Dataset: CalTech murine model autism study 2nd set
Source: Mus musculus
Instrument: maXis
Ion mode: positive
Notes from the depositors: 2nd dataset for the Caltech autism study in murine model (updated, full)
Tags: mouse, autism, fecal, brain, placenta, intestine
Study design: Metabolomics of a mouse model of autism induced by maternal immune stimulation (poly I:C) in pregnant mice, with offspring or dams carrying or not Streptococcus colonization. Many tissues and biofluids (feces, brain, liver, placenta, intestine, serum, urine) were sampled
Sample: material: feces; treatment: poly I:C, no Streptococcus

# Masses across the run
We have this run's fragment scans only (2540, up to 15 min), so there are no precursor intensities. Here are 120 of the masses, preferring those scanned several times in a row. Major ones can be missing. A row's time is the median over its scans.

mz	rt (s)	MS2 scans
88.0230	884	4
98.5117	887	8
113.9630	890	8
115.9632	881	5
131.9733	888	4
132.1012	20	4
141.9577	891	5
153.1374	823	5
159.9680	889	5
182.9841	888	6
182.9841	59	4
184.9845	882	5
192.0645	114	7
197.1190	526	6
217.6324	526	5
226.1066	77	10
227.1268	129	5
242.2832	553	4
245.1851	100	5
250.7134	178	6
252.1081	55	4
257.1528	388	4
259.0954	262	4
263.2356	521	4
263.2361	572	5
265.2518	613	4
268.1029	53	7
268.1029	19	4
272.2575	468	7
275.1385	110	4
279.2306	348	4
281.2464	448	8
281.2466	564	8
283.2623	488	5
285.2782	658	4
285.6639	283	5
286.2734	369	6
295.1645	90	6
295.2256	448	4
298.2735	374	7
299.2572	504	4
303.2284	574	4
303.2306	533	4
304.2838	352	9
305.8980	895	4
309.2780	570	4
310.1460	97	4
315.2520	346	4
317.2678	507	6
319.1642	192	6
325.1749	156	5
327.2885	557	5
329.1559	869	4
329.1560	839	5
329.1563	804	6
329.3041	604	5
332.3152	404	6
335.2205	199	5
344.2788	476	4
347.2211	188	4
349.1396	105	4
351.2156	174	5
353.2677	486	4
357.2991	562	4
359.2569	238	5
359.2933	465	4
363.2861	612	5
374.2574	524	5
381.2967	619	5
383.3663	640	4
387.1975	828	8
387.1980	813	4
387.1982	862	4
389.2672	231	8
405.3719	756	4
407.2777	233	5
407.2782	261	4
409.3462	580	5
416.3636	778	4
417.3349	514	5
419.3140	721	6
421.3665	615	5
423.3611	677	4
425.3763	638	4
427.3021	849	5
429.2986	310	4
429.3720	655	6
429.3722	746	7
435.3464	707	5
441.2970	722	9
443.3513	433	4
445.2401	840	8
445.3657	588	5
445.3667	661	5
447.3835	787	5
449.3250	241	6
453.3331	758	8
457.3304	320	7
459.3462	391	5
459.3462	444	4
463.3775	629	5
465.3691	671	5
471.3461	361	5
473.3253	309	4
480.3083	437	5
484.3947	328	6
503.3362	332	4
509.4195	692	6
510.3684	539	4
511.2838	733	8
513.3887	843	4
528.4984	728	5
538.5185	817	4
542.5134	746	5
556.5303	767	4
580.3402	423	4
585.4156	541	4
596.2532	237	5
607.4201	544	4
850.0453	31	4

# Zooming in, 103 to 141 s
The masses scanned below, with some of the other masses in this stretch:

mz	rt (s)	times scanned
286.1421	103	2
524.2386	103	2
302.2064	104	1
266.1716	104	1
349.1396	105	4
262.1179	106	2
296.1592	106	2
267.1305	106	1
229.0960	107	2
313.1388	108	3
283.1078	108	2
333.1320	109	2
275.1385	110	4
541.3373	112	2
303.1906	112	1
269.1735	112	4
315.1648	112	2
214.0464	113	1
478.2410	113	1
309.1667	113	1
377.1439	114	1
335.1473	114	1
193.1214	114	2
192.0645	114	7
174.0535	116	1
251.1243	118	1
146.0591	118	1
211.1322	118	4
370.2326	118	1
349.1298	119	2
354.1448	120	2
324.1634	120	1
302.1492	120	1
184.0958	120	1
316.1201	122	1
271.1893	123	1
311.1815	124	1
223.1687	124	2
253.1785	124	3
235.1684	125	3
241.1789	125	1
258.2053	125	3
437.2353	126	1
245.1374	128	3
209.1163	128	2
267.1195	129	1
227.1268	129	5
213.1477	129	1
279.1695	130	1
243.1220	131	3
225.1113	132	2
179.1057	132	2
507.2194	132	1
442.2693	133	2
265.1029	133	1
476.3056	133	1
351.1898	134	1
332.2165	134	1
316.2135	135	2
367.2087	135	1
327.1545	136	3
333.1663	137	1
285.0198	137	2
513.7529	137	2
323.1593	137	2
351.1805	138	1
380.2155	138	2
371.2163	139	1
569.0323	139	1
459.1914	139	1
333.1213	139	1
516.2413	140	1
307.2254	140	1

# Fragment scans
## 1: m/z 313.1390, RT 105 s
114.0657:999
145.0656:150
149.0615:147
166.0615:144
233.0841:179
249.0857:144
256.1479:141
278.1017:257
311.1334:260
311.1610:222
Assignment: Tentative composition C14H21N2O6+. A better scan would help confirm this. Some main peaks are unassigned, so the spectrum may be mixed.

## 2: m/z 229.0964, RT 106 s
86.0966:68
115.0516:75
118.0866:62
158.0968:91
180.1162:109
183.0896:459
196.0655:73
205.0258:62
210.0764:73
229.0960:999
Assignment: Tentative composition C13H13N2O2+.

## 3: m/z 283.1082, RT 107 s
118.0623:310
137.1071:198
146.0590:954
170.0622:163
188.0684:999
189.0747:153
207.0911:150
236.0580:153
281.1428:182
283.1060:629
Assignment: Tentative composition C16H15N2O3+. A better scan would help confirm this.

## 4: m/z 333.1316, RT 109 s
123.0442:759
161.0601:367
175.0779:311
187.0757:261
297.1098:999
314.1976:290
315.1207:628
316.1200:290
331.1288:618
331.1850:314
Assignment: Neutral losses: H2O to 315.1207, 2 H2O to 297.1098. Formula: undetermined. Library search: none.

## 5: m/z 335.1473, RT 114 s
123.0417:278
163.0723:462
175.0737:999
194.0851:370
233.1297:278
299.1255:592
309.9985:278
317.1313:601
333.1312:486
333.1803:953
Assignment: Neutral losses: 2 H2O to 299.1255. Formula: undetermined. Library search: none.

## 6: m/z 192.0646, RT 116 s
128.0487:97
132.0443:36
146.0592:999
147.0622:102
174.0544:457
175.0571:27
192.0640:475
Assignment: The ion is C10H10NO3+. (p = 1.00). Likely class: Indoles and derivatives.
Peak assignments: 192.0640: C10H10NO3+ precursor | 174.0544: C10H8NO2+ loss of H2O | 146.0592: C9H8NO+ loss of CH2O2 | 128.0487: C9H6N+ loss of CH2O2 + H2O

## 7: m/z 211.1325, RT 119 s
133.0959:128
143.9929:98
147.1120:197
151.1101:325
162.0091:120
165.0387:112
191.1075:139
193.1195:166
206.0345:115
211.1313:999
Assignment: The ion is C12H19O3+.

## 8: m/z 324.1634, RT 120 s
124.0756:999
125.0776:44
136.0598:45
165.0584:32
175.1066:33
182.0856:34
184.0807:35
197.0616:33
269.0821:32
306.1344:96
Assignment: Small ions: 124.0756 C7H10NO+. Candidate ion formulas, none certain: C13H26NO8+, score 0.10. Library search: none.

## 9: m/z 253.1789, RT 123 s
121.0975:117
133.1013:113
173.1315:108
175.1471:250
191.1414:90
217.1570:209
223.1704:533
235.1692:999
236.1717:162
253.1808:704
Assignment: Neutral losses: 2 H2O to 217.1570. Formula: undetermined. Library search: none.

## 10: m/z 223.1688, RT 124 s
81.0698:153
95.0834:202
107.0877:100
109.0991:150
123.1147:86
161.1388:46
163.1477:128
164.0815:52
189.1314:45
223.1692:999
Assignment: Tentative composition C14H23O2+.

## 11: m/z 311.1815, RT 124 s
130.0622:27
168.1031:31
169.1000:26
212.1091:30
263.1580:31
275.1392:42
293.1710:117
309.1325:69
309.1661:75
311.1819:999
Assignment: Neutral losses: H2O to 293.1710. Small ions: 169.1000 C13H13+. Formula: undetermined. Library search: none.

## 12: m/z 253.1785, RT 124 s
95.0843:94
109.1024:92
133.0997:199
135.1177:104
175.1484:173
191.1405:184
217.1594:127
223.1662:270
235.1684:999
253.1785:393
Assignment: The ion is C15H25O3+. (p = 0.98).
Peak assignments: 253.1785: C15H25O3+ precursor | 235.1684: C15H23O2+ loss of H2O | 133.0997: C10H13+ | 95.0843: C7H11+

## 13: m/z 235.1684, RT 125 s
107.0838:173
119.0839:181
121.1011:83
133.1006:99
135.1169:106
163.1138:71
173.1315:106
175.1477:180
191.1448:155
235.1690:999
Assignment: The ion is C15H23O2+.

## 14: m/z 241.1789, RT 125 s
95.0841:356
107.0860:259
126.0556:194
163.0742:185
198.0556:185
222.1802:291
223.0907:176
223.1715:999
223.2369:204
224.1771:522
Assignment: Tentative composition C14H25O3+.

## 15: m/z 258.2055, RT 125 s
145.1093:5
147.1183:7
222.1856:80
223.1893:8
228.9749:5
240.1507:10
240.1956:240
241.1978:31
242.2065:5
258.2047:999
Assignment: Tentative composition C14H28NO3+. A better scan would help confirm this. (p = 0.82).
Peak assignments: 258.2047: C14H28NO3+ precursor | 240.1956: C14H26NO2+ loss of H2O

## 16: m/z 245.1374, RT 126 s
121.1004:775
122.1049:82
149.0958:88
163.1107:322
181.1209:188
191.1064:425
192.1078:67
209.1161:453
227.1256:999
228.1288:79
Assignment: Ion C12H21O5+, likely [M+H]+ of C12H20O5; structure open. (p = 0.96).
Peak assignments: 209.1161: C12H17O3+ loss of 2 H2O | 191.1064: C12H15O2+ loss of 3 H2O | 181.1209: C11H17O2+ loss of CH2O2 + H2O | 163.1107: C11H15O+ | 149.0958: C10H13O+ | 121.1004: C9H13+

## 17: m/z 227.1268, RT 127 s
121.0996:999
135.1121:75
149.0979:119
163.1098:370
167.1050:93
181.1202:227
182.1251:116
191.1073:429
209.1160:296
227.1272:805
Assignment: Appears at about the same time as scan 16, and the two masses fit one molecule, C12H20O5, as [M+H]+ there and [M+H-H2O]+ here. From this scan alone: [M+H]+ of C12H18O4; a weak lead is 12-hydroxyjasmonic acid, O=C(O)CC1CCC(=O)C1CC=CCCO or something close to it. A better scan would help confirm this. (p = 0.67).
Peak assignments: 227.1272: C12H19O4+ precursor | 209.1160: C12H17O3+ loss of H2O | 167.1050: C10H15O2+ loss of C2H4O2 | 121.0996: C9H13+
Ranked candidates for C12H18O4 [M+H]+: 12-hydroxyjasmonic acid, O=C(O)CC1CCC(=O)C1CC=CCCO, p=42% | 4'-hydroxyjasmonic acid, CC(O)C=CCC1C(=O)CCC1CC(=O)O, p=3% | none of these, p=55%

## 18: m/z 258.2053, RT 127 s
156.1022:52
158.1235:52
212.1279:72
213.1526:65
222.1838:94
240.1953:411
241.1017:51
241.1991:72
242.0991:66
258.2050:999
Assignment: Tentative composition C14H28NO3+.

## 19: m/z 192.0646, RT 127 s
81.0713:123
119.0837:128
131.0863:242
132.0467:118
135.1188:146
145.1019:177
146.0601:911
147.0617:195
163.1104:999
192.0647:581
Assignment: The ion is C10H10NO3+. A better scan would help confirm this.

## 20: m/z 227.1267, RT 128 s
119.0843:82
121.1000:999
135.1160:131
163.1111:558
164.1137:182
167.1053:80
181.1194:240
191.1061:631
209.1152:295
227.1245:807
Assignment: Appears at about the same time as scan 16, and the two masses fit one molecule, C12H20O5, as [M+H]+ there and [M+H-H2O]+ here. Going by this scan only: Neutral losses: H2O to 209.1152, 2 H2O to 191.1061, CH2O2 + H2O to 163.1111. Candidate ion formulas, none certain: C12H19O4+, score 0.93. The first would be C12H18O4 as [M+H]+. Assuming C12H19O4+: assigned product ions: 191.1061 C12H15O2+, 167.1053 C10H15O2+, 163.1111 C11H15O+, 135.1160 C10H15+, 121.1000 C9H13+, 119.0843 C9H11+. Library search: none.

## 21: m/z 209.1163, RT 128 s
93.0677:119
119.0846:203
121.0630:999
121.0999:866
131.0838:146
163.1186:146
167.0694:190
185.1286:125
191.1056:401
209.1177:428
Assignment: Appears at about the same time as scan 17, and the two masses fit one molecule, C12H18O4, as [M+H]+ there and [M+H-H2O]+ here. So this ion is probably C12H17O3+.
Peak assignments: 209.1177: C12H17O3+ precursor | 191.1056: C12H15O2+ loss of H2O | 167.0694: C9H11O3+ loss of C3H6 | 121.0999: C9H13+ loss of C3H4O3 | 119.0846: C9H11+ loss of C3H6O3

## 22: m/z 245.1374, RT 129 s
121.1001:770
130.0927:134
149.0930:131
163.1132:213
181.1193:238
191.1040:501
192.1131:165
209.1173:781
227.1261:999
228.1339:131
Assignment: The ion is C12H21O5+.

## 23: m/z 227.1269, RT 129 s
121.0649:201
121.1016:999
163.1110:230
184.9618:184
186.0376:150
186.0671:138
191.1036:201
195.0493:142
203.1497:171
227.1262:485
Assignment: Appears at about the same time as scan 16, and the two masses fit one molecule, C12H20O5, as [M+H]+ there and [M+H-H2O]+ here. That would make the ion C12H19O4+.

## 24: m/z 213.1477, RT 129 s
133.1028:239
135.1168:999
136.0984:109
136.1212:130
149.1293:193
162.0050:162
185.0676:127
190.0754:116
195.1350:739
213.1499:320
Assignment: Ion C12H21O3+, likely [M+H]+ of C12H20O3; structure open.

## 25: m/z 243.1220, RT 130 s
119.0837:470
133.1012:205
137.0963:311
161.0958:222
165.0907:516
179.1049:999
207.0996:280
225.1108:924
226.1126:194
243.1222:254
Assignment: The ion is C12H19O5+. This ion alone may not settle the call. (p = 0.98).
Peak assignments: 243.1222: C12H19O5+ precursor | 225.1108: C12H17O4+ loss of H2O | 207.0996: C12H15O3+ loss of 2 H2O | 179.1049: C11H15O2+ loss of CH2O2 + H2O | 165.0907: C10H13O2+ loss of C2H6O3 | 161.0958: C11H13O+ | 137.0963: C9H13O+ | 133.1012: C10H13+

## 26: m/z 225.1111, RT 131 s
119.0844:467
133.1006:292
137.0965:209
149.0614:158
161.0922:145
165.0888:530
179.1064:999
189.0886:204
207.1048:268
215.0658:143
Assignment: The ion is C12H17O4+. A better scan would help confirm this.

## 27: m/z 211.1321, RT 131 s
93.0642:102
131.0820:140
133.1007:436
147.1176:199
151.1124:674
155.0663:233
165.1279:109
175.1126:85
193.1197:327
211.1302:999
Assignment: Small ions: 133.1007 C10H13+. Formula: undetermined. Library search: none.

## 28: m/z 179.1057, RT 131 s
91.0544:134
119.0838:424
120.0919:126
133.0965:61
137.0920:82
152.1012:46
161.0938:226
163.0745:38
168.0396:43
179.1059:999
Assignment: The ion is C11H15O2+. May be an in-source fragment.

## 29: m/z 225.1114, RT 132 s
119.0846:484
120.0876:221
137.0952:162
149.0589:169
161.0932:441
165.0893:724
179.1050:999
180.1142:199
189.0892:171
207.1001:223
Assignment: The ion is C12H17O4+. A better scan would help confirm this. (p = 0.98).
Peak assignments: 207.1001: C12H15O3+ loss of H2O | 189.0892: C12H13O2+ loss of 2 H2O | 180.1142: C11H16O2+• | 179.1050: C11H15O2+ loss of CH2O2 | 165.0893: C10H13O2+ loss of C2H4O2 | 149.0589: C9H9O2+ loss of C3H8O2 | 137.0952: C9H13O+ loss of C3H4O3 | 119.0846: C9H11+

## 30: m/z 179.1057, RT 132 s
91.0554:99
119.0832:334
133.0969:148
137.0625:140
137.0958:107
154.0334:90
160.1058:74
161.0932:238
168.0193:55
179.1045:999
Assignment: The ion is C11H15O2+. May be an in-source fragment.

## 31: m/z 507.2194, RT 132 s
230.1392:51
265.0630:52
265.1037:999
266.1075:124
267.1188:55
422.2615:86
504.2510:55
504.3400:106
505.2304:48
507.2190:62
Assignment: Ion C24H36NaO10+, likely [2M+Na]+ of C12H18O5; structure open. This ion alone may not settle the call. (p = 0.90).
Peak assignments: 507.2190: C24H36NaO10+ precursor | 267.1188: C12H20NaO5+ | 265.1037: C12H18NaO5+

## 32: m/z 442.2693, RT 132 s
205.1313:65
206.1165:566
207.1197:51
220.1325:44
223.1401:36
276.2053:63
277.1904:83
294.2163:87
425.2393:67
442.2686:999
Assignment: Ion C25H36N3O4+, likely [M+H]+ of C25H35N3O4; structure open. (p = 0.83). Likely class: Phenols.
Peak assignments: 442.2686: C25H36N3O4+ precursor | 294.2163: C16H28N3O2+ | 277.1904: C16H25N2O2+ | 276.2053: C16H26N3O+ | 220.1325: C13H18NO2+ | 206.1165: C12H16NO2+
Ranked candidates for C25H35N3O4 [M+H]+: NCCCCN(CCCNC(=O)CCc1ccc(O)cc1)C(=O)CCc1ccc(O)cc1 (in silico), p=11% | O=C(CCc1ccc(O)cc1)NCCCCNCCCNC(=O)CCc1ccc(O)cc1 (in silico), p=5% | none of these, p=84%

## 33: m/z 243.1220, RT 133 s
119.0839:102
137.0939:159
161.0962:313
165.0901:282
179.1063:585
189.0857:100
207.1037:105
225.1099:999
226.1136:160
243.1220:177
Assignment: Elutes with scan 31, and the two masses fit one molecule, C12H18O5, as [2M+Na]+ there and [M+H]+ here. So this ion is probably C12H19O5+.

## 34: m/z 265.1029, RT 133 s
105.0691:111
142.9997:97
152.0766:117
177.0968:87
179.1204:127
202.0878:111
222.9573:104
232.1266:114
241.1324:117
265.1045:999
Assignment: Tentative composition C12H18NaO5+. This ion alone may not settle the call.

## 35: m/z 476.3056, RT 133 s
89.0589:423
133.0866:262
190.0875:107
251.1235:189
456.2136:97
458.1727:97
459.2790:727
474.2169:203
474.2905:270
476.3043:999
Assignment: Likely decaethylene glycol, OCCOCCOCCOCCOCCOCCOCCOCCOCCOCCO (C20H42O11, [M+NH4]+).

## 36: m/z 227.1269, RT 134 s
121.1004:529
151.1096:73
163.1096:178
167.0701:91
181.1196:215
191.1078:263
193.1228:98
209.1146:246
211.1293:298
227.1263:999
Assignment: Appears at about the same time as scan 16, and the two masses fit one molecule, C12H20O5, as [M+H]+ there and [M+H-H2O]+ here. The ion is then C12H19O4+.

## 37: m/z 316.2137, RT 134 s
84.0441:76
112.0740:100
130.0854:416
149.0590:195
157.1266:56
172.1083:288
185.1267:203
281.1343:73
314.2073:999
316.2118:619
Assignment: Small ions: 84.0441 C4H6NO+. Formula: undetermined. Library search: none.

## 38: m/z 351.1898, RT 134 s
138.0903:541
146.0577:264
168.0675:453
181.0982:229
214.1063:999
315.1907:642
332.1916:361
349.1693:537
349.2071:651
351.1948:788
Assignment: Formula: undetermined. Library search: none.

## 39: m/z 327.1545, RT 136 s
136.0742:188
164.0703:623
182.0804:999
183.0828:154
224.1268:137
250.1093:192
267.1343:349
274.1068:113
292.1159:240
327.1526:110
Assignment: Tentative composition C15H23N2O6+. The call may need more than this one scan. (p = 0.69).
Peak assignments: 327.1526: C15H23N2O6+ precursor | 292.1159: C15H18NO5+ loss of H2O + NH3 | 274.1068: C15H16NO4+ loss of 2 H2O + NH3 | 224.1268: C12H18NO3+ | 182.0804: C9H12NO3+ | 164.0703: C9H10NO2+ | 136.0742: C8H10NO+

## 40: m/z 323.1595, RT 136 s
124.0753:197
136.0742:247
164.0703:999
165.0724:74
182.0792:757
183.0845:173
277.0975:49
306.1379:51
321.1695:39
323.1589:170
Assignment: Ion C16H23N2O5+, likely [M+H]+ of C16H22N2O5; structure open. A better scan would help confirm this. (p = 0.74).
Peak assignments: 323.1589: C16H23N2O5+ precursor | 164.0703: C9H10NO2+ | 136.0742: C8H10NO+ | 124.0753: C7H10NO+

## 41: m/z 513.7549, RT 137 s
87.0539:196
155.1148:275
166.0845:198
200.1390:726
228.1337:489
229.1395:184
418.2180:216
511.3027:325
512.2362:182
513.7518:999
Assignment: Formula: undetermined. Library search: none.

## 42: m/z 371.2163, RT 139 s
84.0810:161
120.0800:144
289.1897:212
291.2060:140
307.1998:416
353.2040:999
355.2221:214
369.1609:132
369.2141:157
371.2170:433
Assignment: Tentative composition C18H31N2O6+. (p = 0.57).
Peak assignments: 371.2170: C18H31N2O6+ precursor | 353.2040: C18H29N2O5+ loss of H2O | 307.1998: C17H27N2O3+ loss of CH2O2 + H2O | 291.2060: C17H27N2O2+ loss of CH4O4 | 289.1897: C17H25N2O2+ | 120.0800: C8H10N+ | 84.0810: C5H10N+

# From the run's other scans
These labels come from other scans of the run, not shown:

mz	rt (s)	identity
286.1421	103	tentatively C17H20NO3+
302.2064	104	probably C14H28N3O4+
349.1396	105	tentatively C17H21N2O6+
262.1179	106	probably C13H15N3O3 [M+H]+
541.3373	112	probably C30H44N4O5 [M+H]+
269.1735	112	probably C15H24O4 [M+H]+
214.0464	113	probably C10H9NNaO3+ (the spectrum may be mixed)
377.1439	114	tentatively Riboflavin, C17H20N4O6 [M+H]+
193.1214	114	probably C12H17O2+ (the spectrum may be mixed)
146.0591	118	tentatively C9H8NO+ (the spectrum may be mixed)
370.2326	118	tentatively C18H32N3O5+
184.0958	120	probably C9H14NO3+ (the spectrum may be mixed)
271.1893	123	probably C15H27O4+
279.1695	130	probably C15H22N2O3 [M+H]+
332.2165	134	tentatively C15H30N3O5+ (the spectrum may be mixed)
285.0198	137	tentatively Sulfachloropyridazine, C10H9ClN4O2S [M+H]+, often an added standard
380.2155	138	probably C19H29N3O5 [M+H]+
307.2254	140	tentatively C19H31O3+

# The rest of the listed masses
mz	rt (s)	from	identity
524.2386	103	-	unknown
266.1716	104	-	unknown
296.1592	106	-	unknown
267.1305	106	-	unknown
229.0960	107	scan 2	tentatively C13H13N2O2+
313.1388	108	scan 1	tentatively C14H21N2O6+ (the spectrum may be mixed)
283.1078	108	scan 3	tentatively C16H15N2O3+
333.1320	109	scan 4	unknown
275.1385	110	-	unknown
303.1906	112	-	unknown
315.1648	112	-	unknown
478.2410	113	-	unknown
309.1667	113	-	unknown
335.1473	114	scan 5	unknown
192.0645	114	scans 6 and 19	C10H10NO3+
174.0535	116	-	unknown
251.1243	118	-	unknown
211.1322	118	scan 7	probably C12H19O3+
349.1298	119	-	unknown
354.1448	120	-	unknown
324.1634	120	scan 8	unknown
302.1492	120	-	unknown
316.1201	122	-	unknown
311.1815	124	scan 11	unknown
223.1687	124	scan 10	tentatively C14H23O2+
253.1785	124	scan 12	C15H25O3+
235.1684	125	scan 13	probably C15H23O2+
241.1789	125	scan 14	tentatively C14H25O3+
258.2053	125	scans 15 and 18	tentatively C14H28NO3+
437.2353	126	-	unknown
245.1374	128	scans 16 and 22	probably C12H20O5 [M+H]+
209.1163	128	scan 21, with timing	probably [M+H-H2O]+ of the molecule that gives 227.1268 (tentatively 12-hydroxyjasmonic acid or an isomer)
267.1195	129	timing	probably [M+Na]+ of the molecule that gives 245.1374 (C12H20O5)
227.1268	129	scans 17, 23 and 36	tentatively 12-hydroxyjasmonic acid or an isomer, C12H18O4 [M+H]+
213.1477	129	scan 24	probably C12H20O3 [M+H]+
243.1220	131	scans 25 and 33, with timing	probably [M+H]+ of the molecule that gives 507.2194 (C12H18O5)
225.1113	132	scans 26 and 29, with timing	probably [M+H-H2O]+ of the molecule that gives 507.2194 (C12H18O5)
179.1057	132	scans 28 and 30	probably C11H15O2+
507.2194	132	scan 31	probably C12H18O5 [2M+Na]+
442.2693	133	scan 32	probably C25H35N3O4 [M+H]+
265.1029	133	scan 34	tentatively C12H18NaO5+
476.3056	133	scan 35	likely decaethylene glycol, C20H42O11 [M+NH4]+, usually a lab contaminant
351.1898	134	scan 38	unknown
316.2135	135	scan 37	unknown
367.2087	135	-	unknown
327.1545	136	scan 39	tentatively C15H23N2O6+
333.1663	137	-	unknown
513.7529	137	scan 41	unknown
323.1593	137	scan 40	probably C16H22N2O5 [M+H]+
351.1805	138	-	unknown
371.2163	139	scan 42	tentatively C18H31N2O6+
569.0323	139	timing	probably [2M+H]+ of the molecule that gives 285.0198 (tentatively Sulfachloropyridazine), often an added standard
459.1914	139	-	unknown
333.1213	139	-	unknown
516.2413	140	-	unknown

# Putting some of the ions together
- At 128 s, 2 masses probably come from one molecule, C12H20O5: 245.1374 [M+H]+ and 267.1195 [M+Na]+.
- At 129 s, 2 masses probably come from one molecule, tentatively 12-hydroxyjasmonic acid or an isomer (C12H18O4): 227.1268 [M+H]+ and 209.1163 [M+H-H2O]+.
- At 132 s, 3 masses probably come from one molecule, C12H18O5: 507.2194 [2M+Na]+, 243.1220 [M+H]+ and 225.1113 [M+H-H2O]+.
- At 137 s, 2 masses probably come from one molecule, tentatively Sulfachloropyridazine (C10H9ClN4O2S), often an added standard: 285.0198 [M+H]+ and 569.0323 [2M+H]+.